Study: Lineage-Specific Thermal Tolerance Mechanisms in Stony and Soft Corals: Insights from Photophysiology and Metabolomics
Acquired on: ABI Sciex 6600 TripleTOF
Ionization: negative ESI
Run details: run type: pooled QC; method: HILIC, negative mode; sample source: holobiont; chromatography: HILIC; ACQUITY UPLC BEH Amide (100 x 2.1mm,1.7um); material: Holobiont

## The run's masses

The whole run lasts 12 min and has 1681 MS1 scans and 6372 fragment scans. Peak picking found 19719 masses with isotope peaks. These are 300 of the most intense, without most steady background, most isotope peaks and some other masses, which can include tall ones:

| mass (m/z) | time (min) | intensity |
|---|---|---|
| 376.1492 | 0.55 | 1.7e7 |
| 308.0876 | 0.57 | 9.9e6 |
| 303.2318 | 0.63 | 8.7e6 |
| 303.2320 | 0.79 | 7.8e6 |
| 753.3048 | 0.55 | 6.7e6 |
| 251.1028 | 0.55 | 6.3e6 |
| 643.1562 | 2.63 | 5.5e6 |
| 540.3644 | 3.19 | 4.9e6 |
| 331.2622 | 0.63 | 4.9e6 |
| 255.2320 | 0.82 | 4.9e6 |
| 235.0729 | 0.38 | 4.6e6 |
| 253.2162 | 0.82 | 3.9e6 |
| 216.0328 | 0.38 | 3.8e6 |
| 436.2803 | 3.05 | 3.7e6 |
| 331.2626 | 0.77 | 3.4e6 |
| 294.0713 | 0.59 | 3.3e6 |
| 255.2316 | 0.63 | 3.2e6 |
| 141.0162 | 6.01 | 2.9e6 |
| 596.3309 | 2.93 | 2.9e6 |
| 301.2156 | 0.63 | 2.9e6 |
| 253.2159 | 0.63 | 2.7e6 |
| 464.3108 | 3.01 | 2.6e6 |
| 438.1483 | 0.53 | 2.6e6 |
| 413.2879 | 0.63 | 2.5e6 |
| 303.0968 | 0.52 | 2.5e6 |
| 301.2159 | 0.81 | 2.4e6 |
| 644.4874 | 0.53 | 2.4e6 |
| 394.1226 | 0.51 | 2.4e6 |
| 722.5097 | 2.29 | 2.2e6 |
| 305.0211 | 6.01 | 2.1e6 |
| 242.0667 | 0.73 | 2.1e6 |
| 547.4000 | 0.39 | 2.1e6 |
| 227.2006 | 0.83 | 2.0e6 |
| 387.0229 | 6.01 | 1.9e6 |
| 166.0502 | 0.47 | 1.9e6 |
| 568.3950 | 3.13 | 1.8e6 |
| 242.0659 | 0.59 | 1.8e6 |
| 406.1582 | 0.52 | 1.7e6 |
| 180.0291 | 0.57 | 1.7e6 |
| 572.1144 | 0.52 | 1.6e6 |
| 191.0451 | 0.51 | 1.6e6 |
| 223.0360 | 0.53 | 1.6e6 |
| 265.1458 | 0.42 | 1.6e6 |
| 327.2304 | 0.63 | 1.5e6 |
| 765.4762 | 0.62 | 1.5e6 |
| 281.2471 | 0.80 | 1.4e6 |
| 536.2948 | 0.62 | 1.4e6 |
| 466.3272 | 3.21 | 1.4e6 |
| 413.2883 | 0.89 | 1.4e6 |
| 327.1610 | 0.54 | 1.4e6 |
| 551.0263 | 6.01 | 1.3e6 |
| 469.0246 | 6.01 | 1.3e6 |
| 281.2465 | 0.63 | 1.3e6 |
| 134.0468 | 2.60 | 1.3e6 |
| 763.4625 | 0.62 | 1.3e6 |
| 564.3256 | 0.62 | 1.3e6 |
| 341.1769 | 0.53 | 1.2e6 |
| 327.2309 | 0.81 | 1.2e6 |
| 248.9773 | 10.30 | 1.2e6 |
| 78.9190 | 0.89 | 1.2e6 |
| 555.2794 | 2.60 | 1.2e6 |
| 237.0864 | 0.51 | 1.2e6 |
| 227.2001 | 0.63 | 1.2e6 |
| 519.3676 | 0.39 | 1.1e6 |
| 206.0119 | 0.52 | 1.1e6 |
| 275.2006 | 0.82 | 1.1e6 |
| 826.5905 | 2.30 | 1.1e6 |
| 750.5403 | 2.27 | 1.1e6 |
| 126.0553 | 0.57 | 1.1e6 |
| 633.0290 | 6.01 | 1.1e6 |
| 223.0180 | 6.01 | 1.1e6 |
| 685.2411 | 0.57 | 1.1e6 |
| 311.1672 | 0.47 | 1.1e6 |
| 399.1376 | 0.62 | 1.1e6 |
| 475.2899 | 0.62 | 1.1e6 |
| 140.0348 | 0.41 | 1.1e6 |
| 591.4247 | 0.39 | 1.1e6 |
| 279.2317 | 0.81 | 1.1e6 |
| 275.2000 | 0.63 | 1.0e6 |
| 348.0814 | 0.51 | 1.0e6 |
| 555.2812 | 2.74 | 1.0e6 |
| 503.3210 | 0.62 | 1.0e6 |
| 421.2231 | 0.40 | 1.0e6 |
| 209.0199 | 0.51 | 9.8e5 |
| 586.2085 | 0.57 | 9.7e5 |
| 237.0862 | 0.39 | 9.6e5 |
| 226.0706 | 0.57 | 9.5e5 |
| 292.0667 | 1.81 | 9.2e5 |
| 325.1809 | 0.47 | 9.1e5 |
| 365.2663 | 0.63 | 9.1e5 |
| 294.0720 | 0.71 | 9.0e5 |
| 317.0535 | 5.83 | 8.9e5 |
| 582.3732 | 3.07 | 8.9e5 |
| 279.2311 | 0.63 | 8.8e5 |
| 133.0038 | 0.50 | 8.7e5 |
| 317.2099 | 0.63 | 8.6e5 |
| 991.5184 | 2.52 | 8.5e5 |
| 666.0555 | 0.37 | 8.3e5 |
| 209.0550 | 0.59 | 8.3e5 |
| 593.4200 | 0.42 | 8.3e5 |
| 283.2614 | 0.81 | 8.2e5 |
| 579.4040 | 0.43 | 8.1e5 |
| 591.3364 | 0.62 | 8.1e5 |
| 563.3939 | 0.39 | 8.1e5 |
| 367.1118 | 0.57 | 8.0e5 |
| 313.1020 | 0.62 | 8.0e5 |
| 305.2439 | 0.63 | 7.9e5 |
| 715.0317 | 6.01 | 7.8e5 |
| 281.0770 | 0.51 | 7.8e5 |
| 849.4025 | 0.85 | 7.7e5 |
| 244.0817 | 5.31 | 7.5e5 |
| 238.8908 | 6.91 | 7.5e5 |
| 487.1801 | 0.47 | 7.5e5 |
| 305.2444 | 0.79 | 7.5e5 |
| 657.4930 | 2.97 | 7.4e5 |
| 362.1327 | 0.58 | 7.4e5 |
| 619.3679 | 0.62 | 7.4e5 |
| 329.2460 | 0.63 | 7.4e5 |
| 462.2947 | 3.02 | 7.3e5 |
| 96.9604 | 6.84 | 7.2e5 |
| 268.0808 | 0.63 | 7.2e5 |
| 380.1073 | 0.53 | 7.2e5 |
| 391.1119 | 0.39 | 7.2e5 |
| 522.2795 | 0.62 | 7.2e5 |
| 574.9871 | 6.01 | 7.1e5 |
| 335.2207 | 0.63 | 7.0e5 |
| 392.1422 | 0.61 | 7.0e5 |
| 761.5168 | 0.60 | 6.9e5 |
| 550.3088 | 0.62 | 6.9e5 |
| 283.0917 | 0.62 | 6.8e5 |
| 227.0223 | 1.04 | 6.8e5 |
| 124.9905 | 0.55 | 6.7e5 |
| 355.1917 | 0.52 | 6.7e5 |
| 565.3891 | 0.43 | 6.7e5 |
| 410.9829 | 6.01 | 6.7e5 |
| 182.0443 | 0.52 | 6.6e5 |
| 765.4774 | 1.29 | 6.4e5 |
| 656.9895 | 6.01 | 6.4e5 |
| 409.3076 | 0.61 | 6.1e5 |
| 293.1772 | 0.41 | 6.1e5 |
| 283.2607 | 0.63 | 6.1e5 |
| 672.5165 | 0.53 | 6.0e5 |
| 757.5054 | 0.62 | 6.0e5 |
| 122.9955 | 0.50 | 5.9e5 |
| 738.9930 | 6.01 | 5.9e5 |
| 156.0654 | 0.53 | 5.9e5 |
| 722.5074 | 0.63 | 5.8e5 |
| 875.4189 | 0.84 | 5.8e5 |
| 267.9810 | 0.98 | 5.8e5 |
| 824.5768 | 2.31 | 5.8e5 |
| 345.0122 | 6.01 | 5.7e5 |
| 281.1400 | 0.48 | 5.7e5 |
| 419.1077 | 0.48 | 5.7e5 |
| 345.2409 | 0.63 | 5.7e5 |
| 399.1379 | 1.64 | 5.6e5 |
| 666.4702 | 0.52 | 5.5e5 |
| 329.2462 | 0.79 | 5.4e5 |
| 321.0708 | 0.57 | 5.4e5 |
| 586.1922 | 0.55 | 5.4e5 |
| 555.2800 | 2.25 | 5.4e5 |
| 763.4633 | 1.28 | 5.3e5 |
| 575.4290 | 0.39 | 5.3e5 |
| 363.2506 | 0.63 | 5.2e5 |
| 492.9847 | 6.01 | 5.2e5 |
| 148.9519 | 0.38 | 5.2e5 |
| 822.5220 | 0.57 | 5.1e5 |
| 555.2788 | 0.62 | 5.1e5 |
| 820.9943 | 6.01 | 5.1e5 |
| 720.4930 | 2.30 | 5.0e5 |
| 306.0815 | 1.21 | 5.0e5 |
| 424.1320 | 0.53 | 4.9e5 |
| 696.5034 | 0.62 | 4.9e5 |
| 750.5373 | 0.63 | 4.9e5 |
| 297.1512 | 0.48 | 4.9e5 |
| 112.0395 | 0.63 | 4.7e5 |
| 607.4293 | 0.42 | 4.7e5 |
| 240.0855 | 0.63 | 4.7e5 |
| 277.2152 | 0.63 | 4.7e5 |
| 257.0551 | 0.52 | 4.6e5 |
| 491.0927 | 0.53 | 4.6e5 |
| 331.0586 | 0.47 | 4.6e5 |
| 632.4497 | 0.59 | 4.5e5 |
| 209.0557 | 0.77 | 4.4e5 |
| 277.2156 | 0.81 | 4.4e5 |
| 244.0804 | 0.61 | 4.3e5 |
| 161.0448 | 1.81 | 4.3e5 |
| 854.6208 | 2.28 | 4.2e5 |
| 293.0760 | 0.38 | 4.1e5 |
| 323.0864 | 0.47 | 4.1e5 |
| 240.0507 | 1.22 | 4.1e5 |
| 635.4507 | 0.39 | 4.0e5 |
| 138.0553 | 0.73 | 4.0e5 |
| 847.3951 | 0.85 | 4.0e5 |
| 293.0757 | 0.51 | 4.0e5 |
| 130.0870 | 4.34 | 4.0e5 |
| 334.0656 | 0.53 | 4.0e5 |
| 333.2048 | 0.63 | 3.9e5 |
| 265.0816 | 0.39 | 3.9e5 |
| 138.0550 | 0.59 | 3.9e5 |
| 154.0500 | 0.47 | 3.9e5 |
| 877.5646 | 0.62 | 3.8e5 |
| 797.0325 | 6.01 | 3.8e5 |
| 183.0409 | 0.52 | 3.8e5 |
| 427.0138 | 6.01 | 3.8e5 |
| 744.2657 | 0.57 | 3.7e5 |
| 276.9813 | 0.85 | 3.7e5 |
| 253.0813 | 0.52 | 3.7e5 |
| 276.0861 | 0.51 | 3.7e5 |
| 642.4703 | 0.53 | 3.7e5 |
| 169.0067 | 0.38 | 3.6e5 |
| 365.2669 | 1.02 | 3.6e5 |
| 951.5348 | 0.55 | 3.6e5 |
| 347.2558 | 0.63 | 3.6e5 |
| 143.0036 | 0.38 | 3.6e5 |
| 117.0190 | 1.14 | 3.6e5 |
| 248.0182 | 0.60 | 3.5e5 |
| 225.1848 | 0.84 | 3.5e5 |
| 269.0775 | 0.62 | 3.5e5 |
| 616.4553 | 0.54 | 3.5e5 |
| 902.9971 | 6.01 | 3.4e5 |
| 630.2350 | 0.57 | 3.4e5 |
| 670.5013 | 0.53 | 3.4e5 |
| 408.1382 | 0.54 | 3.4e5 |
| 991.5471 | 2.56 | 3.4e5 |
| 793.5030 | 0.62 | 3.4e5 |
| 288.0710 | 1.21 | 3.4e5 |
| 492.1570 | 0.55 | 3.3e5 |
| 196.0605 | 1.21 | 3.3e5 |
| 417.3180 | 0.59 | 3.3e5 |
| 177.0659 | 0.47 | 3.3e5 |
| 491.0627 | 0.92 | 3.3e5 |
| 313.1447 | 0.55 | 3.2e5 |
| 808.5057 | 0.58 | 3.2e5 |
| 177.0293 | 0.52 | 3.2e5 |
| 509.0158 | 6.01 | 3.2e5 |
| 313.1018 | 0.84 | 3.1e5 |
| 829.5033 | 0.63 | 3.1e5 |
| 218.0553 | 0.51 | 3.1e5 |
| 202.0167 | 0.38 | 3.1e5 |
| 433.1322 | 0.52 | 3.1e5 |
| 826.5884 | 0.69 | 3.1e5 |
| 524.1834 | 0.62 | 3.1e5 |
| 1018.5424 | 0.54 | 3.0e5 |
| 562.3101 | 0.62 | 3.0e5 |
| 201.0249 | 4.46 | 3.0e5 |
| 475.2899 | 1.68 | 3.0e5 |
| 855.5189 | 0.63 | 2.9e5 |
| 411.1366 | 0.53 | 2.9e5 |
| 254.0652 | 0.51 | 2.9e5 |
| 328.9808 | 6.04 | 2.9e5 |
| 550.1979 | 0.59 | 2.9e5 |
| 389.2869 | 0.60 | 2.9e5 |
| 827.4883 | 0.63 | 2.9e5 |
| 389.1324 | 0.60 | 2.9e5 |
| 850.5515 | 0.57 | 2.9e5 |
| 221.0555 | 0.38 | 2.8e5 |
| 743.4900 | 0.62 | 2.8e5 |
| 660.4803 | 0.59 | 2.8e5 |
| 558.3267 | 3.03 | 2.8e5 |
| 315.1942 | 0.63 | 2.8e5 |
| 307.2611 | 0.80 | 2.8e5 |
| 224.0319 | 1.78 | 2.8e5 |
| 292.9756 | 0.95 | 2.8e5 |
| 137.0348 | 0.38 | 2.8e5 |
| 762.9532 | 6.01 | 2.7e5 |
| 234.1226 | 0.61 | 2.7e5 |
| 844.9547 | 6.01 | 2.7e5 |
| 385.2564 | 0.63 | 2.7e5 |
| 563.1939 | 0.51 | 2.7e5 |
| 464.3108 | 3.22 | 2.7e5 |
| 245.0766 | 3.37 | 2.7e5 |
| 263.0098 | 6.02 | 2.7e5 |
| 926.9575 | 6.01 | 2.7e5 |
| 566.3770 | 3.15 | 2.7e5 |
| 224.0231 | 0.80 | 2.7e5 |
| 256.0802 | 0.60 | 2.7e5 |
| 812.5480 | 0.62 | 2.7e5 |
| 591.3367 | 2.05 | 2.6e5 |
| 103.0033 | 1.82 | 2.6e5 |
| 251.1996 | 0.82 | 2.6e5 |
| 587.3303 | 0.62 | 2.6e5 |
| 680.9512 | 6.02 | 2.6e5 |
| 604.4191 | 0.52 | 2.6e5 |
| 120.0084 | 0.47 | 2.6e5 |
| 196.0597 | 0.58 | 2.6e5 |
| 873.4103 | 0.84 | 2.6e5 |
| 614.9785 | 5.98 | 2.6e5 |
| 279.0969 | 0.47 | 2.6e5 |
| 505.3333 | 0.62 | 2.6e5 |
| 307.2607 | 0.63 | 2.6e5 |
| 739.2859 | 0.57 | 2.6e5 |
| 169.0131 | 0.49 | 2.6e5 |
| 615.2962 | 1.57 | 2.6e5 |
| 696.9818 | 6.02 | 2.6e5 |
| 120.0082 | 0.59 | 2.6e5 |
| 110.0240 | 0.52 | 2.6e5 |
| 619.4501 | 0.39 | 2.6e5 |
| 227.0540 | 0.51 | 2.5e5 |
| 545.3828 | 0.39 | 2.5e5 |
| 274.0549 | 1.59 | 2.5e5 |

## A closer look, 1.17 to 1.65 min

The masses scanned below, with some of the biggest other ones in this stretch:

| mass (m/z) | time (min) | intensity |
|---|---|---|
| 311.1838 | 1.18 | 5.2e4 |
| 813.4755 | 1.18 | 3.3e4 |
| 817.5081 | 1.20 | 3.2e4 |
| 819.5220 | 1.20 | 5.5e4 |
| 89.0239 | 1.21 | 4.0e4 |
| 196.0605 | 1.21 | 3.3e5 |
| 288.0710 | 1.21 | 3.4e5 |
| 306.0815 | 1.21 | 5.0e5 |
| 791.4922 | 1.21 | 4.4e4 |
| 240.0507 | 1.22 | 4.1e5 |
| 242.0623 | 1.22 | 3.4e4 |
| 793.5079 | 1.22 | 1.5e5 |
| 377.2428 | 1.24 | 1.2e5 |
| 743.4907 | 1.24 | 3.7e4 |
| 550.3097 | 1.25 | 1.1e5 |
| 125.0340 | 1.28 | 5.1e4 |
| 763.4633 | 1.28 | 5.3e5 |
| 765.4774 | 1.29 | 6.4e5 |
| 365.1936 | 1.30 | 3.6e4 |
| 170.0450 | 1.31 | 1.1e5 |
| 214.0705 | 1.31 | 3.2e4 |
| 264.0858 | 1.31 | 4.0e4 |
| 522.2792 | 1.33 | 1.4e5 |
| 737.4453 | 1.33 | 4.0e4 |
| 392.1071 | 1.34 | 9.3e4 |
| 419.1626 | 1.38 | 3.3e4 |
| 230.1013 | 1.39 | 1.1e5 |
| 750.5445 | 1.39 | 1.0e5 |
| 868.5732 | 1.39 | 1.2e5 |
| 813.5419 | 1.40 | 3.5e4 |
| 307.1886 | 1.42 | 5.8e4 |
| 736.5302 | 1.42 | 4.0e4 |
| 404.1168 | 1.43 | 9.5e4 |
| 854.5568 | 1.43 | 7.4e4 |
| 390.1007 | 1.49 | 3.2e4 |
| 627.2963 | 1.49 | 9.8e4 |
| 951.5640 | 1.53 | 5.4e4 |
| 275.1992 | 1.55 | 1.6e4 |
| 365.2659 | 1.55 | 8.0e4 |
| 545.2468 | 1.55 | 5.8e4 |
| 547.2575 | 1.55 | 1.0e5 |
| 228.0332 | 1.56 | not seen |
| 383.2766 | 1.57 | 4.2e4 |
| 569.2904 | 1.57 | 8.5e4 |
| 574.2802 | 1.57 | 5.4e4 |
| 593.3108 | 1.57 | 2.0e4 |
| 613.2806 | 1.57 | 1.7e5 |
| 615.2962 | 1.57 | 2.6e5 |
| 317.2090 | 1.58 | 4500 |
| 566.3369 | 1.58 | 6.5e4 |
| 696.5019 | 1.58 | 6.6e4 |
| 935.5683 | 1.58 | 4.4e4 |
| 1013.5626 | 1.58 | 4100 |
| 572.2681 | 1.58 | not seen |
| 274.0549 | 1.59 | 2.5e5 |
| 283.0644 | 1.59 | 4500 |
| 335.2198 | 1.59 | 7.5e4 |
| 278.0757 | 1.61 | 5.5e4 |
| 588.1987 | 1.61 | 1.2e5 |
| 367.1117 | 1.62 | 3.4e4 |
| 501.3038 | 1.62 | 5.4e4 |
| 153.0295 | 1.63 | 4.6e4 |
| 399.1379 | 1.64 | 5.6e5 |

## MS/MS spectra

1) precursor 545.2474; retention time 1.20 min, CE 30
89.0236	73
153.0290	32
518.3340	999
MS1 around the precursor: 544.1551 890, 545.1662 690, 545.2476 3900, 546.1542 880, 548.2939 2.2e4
Ion formula probably C27H42ClO9-. This ion alone may not settle the call. Much of the strong signal is not assigned to this ion.

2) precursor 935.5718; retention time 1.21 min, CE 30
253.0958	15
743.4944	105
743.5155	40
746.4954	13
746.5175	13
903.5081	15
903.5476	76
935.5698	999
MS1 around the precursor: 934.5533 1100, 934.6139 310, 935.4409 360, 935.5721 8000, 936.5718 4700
The ion is C48H89O13P2-. This scan alone may not settle the call.

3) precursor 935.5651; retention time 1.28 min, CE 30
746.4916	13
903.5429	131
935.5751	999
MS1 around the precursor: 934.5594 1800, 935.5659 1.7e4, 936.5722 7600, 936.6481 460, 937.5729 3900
Ion formula probably C48H89O13P2-. This scan alone may not settle the call.
Candidates for C48H90O13P2 [M-H]-, with the chance of each: CCCCCC=CCC=CCC=CCCCCC(=O)OCC(COP(=O)(O)OCC(O)COP(=O)(O)O)OC(=O)CCCCCCCCCCCCCCCCCCCCCCC, p=18%; CCCCCC=CCC=CCC=CCCCCC(=O)OC(COC(=O)CCCCCCCCCCCCCCCCCCCCCCC)COP(=O)(O)OCC(O)COP(=O)(O)O, p=5%; CCCCCC=CCC=CCC=CCCCCCCCCC(=O)OCC(COP(=O)(O)OCC(O)COP(=O)(O)O)OC(=O)CCCCCCCCCCCCCCCCCCC, p=3%; not listed, p=74%
Fragment ions: 935.5751 C48H89O13P2- precursor; 903.5429 C47H85O12P2- loss of CH4O

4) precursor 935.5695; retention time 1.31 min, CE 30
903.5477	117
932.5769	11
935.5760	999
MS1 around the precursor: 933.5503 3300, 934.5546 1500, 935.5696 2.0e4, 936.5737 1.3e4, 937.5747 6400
Ion formula probably C48H89O13P2-. This scan alone may not settle the call.
Candidates for C48H90O13P2 [M-H]-, with the chance of each: CCCCCC=CCC=CCC=CCCCCC(=O)OCC(COP(=O)(O)OCC(O)COP(=O)(O)O)OC(=O)CCCCCCCCCCCCCCCCCCCCCCC, p=18%; CCCCCC=CCC=CCC=CCCCCC(=O)OC(COC(=O)CCCCCCCCCCCCCCCCCCCCCCC)COP(=O)(O)OCC(O)COP(=O)(O)O, p=5%; CCCCCC=CCC=CCC=CCCCCCCCCC(=O)OCC(COP(=O)(O)OCC(O)COP(=O)(O)O)OC(=O)CCCCCCCCCCCCCCCCCCC, p=3%; not listed, p=74%
Fragment ions: 935.5760 C48H89O13P2- precursor; 903.5477 C47H85O12P2- loss of CH4O

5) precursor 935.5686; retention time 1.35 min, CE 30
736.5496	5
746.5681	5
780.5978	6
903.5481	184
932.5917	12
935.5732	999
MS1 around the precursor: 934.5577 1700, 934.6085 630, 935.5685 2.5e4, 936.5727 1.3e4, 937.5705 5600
Ion formula probably C48H89O13P2-. This scan alone may not settle the call.
Candidates for C48H90O13P2 [M-H]-, with the chance of each: CCCCCC=CCC=CCC=CCCCCC(=O)OCC(COP(=O)(O)OCC(O)COP(=O)(O)O)OC(=O)CCCCCCCCCCCCCCCCCCCCCCC, p=18%; CCCCCC=CCC=CCC=CCCCCC(=O)OC(COC(=O)CCCCCCCCCCCCCCCCCCCCCCC)COP(=O)(O)OCC(O)COP(=O)(O)O, p=5%; CCCCCC=CCC=CCC=CCCCCCCCCC(=O)OCC(COP(=O)(O)OCC(O)COP(=O)(O)O)OC(=O)CCCCCCCCCCCCCCCCCCC, p=3%; not listed, p=74%
Fragment ions: 935.5732 C48H89O13P2- precursor; 903.5481 C47H85O12P2- loss of CH4O

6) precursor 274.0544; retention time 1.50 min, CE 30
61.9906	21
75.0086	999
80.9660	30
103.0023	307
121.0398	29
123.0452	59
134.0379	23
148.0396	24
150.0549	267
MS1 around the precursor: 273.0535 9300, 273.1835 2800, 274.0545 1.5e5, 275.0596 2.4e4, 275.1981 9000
Candidate ion formulas, none certain: C10H12NO8-, score 0.71. If right, neutral C10H13NO8, [M-H]-. Assuming C10H12NO8-: assigned ions: 150.0549 C8H8NO2-, 123.0452 C7H7O2-, 103.0023 C3H3O4-, 75.0086 C2H3O3-.

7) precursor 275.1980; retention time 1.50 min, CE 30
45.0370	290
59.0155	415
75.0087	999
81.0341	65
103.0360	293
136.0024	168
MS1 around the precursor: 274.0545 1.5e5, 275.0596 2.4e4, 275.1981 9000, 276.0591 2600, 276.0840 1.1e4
Ion formula probably C18H27O2-. This scan alone may not settle the call. Much of the strong signal is not assigned to this ion. The spectrum may be mixed.

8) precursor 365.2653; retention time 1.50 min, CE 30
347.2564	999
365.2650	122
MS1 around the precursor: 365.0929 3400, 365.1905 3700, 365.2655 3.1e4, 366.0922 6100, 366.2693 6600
Likely formula C22H38O4 ([M-H]-, ion C22H37O4-). Likely class: Fatty Acyls.
Fragment ions: 365.2650 C22H37O4- precursor; 347.2564 C22H35O3- loss of H2O

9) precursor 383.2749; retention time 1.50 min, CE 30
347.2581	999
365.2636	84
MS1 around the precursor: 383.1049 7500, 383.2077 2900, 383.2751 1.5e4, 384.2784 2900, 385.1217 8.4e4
Likely formula C22H40O5 ([M-H]-, ion C22H39O5-).
Candidates for C22H40O5 [M-H]-, with the chance of each: CCCCC(C)(O)CC=CC1C(O)CC(=O)C1CCCCCCC(O)CO, p=7%; CCCCC(C)CC(O)CCC1C(O)CC(=O)C1CCCCCCC(=O)O (in silico), p=4%; not listed, p=89%
Fragment ions: 347.2581 C22H35O3- loss of 2 H2O

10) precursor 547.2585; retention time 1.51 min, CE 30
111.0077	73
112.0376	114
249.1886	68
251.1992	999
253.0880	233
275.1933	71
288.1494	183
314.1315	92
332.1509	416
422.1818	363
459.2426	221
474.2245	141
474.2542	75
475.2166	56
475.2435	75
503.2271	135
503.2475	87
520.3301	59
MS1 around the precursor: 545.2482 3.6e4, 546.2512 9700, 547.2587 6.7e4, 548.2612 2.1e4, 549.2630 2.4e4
Formula only (level 4): C33H35F3N2O2, [M-H]-.
Fragment ions: 503.2475 C31H33F2N2O2- loss of C2HF; 503.2271 C31H30F3N2O- loss of C2H4O; 475.2435 C31H33F2O2- loss of C2HFN2; 475.2166 C29H29F2N2O2- loss of C4H5F; 474.2245 C30H30F2NO2- loss of C3H4FN; 112.0376 C3H5F3N-; 111.0077 C3H2F3O-

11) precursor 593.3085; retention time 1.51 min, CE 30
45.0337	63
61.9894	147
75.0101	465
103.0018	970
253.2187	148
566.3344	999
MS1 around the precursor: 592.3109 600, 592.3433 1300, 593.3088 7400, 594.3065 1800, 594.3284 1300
Low-mass fragments fit 103.0018 C3H3O4-, 75.0101 C2H3O3-, 45.0337 C2H5O-.

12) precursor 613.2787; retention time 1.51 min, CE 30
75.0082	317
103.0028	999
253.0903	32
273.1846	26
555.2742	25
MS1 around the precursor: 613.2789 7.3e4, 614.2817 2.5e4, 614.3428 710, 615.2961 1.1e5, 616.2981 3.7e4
Candidate ion formulas, none certain: C37H41O8-, score 0.63. If right, neutral C37H42O8, [M-H]-. Assuming C37H41O8-: fragments: 103.0028 C3H3O4-, 75.0082 C2H3O3-.

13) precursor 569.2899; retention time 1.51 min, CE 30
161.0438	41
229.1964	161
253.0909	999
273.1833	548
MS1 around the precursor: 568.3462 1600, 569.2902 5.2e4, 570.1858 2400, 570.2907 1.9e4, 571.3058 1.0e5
Tentatively the lipid MGMG 18:5 (C27H42O9, [M+CH3COO]-).
Fragment ions: 273.1833 C18H25O2-; 253.0909 C9H17O8-; 229.1964 C17H25-; 161.0438 C6H9O5-

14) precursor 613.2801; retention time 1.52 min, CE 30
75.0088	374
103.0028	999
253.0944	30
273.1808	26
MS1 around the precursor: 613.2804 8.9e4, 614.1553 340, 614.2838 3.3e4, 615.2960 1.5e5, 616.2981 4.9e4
Low-mass fragments fit 103.0028 C3H3O4-, 75.0088 C2H3O3-.

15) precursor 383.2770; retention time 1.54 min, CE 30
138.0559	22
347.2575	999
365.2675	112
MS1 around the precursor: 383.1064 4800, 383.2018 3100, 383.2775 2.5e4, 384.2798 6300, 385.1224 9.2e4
Likely formula C22H40O5 ([M-H]-, ion C22H39O5-). Likely class: Fatty Acyls.
Candidates for C22H40O5 [M-H]-, with the chance of each: CCCCC(C)(O)CC=CC1C(O)CC(=O)C1CCCCCCC(O)CO, p=7%; CCCCC(C)CC(O)CCC1C(O)CC(=O)C1CCCCCCC(=O)O (in silico), p=4%; not listed, p=89%
Fragment ions: 365.2675 C22H37O4- loss of H2O; 347.2575 C22H35O3- loss of 2 H2O

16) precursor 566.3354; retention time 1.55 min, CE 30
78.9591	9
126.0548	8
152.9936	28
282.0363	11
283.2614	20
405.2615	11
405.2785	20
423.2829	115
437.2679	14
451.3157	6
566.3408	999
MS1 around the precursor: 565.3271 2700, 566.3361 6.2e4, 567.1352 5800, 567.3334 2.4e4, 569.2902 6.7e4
Ion formula probably C27H51NO9P-. What was isolated is the M+2 isotope of that ion.

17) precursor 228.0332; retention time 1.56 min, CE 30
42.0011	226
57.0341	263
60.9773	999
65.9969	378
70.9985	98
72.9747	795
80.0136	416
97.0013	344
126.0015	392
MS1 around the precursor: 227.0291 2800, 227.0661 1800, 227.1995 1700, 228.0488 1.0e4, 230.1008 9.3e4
Ion formula probably C9H10NO4S-.
Fragment ions: 126.0015 C5H4NOS-; 80.0136 C4H2NO-; 72.9747 C2HOS-; 65.9969 C3NO-; 57.0341 C3H5O-

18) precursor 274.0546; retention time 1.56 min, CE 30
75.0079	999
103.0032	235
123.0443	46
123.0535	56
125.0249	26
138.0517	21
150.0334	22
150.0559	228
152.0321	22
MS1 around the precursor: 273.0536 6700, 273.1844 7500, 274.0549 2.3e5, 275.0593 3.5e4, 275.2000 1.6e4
Candidate ion formulas, none certain: C10H12NO8-, score 0.76. If right, neutral C10H13NO8, [M-H]-. Assuming C10H12NO8-: assigned product ions: 150.0559 C8H8NO2-, 123.0443 C7H7O2-, 103.0032 C3H3O4-, 75.0079 C2H3O3-.

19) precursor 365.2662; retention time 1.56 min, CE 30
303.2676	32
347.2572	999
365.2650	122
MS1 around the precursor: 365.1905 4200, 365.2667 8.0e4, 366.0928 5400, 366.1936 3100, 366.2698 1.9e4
Elutes with scan 9, and the two masses fit one molecule, C22H40O5, as [M-H]- there and [M-H-H2O]- here. That would make the ion C22H37O4-.
Fragment ions: 365.2650 C22H37O4- precursor; 347.2572 C22H35O3- loss of H2O

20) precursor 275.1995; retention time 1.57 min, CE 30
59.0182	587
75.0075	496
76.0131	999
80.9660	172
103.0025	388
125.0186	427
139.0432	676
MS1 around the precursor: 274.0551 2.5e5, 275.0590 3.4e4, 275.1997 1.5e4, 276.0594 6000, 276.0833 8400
Ion formula probably C18H27O2-. This scan alone may not settle the call. Much of the strong signal is not assigned to this ion. The spectrum may be mixed.

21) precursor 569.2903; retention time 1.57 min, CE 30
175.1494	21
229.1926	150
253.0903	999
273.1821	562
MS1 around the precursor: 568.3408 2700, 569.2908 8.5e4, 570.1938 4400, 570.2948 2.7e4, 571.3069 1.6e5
Tentatively the lipid MGMG 18:5 (C27H42O9, [M+CH3COO]-).
Fragment ions: 253.0903 C9H17O8-

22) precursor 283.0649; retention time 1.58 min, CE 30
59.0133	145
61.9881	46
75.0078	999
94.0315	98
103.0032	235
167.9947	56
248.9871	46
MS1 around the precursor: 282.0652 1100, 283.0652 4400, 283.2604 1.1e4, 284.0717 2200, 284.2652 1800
Ion formula probably C13H15O5S-. This ion alone may not settle the call. The spectrum may be mixed.
Fragment ions: 103.0032 C3H3O4-; 75.0078 C2H3O3-; 59.0133 C2H3O2-

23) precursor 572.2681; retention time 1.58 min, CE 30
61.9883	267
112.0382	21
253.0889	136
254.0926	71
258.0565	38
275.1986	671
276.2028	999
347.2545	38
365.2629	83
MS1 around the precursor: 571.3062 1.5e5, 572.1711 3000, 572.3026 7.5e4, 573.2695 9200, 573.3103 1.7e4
Candidate ion formulas, none certain: C31H42NO7S-, score 0.23.

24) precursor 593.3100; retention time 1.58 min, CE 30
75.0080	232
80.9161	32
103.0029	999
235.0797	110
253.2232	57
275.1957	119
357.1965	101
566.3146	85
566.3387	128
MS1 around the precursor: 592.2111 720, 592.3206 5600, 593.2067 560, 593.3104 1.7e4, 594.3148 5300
Candidate ion formulas, none certain: C32H51O6P2-, score 0.18. Low-mass fragments fit 103.0029 C3H3O4-, 75.0080 C2H3O3-.

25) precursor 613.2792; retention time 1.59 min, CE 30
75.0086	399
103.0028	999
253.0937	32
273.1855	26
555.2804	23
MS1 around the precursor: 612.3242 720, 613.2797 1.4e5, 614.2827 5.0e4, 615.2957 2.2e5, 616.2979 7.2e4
Candidate ion formulas, none certain: C37H41O8-, score 0.29; C30H45O13-, score 0.09. Low-mass fragments fit 103.0028 C3H3O4-, 75.0086 C2H3O3-.

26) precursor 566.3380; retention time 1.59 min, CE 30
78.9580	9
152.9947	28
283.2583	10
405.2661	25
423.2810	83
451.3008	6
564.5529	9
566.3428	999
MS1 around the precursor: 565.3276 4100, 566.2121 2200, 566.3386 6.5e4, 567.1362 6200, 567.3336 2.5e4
Ion formula probably C27H51NO9P-. What was isolated is the M+2 isotope of that ion.

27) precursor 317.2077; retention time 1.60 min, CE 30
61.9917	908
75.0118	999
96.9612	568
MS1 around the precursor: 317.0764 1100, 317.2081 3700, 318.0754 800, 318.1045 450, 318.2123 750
The ion is C20H29O3-. This scan alone may not settle the call. Much of the strong signal is not assigned to this ion.

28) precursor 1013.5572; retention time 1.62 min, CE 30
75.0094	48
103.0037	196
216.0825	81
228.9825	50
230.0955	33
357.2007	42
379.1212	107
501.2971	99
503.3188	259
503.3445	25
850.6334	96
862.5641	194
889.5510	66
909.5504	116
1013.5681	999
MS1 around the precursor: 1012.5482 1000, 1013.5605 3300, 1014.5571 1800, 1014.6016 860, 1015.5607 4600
Low-mass fragments fit 103.0037 C3H3O4-, 75.0094 C2H3O3-.

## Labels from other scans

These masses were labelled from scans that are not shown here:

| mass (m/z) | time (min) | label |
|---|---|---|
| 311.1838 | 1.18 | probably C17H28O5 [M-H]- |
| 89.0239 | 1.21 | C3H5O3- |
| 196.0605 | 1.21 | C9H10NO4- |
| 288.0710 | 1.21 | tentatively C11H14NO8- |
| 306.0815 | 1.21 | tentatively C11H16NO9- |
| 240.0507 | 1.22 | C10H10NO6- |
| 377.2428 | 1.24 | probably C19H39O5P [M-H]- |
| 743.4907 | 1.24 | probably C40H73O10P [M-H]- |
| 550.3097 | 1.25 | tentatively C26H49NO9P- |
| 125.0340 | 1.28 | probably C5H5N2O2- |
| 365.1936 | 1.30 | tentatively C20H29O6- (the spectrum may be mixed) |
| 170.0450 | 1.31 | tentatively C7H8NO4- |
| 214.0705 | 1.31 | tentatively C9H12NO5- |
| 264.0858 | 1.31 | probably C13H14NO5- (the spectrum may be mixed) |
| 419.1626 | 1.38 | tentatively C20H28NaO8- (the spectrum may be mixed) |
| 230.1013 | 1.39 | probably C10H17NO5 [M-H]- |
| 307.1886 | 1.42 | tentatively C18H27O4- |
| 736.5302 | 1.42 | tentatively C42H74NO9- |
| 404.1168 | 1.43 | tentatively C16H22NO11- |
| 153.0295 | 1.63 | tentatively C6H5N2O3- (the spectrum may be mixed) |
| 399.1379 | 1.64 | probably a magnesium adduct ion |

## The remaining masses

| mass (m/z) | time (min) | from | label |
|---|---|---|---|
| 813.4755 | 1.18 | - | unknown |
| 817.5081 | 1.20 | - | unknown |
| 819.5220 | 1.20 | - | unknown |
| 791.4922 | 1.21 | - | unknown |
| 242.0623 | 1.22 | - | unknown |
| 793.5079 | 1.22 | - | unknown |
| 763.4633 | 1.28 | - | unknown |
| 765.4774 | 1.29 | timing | probably [M+Na-2H]- of the molecule that gives 743.4907 (C40H73O10P) |
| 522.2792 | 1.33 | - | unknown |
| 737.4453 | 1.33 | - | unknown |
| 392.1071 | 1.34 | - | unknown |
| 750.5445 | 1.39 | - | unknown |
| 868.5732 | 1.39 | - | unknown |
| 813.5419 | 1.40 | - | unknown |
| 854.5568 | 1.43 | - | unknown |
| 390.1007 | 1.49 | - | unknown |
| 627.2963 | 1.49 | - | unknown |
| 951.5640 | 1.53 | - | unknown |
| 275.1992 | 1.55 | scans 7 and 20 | tentatively C18H27O2- (the spectrum may be mixed) |
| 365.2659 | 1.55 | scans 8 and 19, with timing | probably [M-H-H2O]- of the molecule that gives 383.2766 (C22H40O5) |
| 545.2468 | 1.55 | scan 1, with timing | probably [M+Cl]- of the molecule that gives 569.2904 (tentatively MGMG 18:5) |
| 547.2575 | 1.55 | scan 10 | probably C33H35F3N2O2 [M-H]- |
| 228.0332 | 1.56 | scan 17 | tentatively C9H10NO4S- (not in the survey scan, so doubtful) |
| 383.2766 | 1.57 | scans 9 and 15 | probably C22H40O5 [M-H]- |
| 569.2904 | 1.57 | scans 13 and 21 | tentatively MGMG 18:5, C27H42O9 [M+CH3COO]- |
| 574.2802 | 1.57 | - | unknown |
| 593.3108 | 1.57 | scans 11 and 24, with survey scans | probably an isotope peak of 591.3150 |
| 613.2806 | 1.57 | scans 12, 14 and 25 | unknown |
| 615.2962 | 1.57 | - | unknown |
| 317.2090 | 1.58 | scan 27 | probably C20H29O3- (the spectrum may be mixed) |
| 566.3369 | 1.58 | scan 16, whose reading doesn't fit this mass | unknown |
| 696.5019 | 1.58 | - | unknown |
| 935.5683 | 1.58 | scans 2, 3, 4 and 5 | probably C48H89O13P2- |
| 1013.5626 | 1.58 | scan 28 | unknown |
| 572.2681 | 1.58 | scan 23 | unknown |
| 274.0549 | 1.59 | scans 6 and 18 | unknown |
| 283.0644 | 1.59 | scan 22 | tentatively C13H15O5S- (the spectrum may be mixed) |
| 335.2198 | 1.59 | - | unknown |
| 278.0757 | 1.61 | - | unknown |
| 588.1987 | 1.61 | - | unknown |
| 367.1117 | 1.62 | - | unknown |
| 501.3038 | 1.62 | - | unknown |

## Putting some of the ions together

- At 1.24 min, 2 masses probably come from one molecule, C40H73O10P: 743.4907 [M-H]- and 765.4774 [M+Na-2H]-.
- At 1.57 min, 2 masses probably come from one molecule, tentatively MGMG 18:5 (C27H42O9): 569.2904 [M+CH3COO]- and 545.2468 [M+Cl]-.
- At 1.57 min, 2 masses probably come from one molecule, C22H40O5: 383.2766 [M-H]- and 365.2659 [M-H-H2O]-.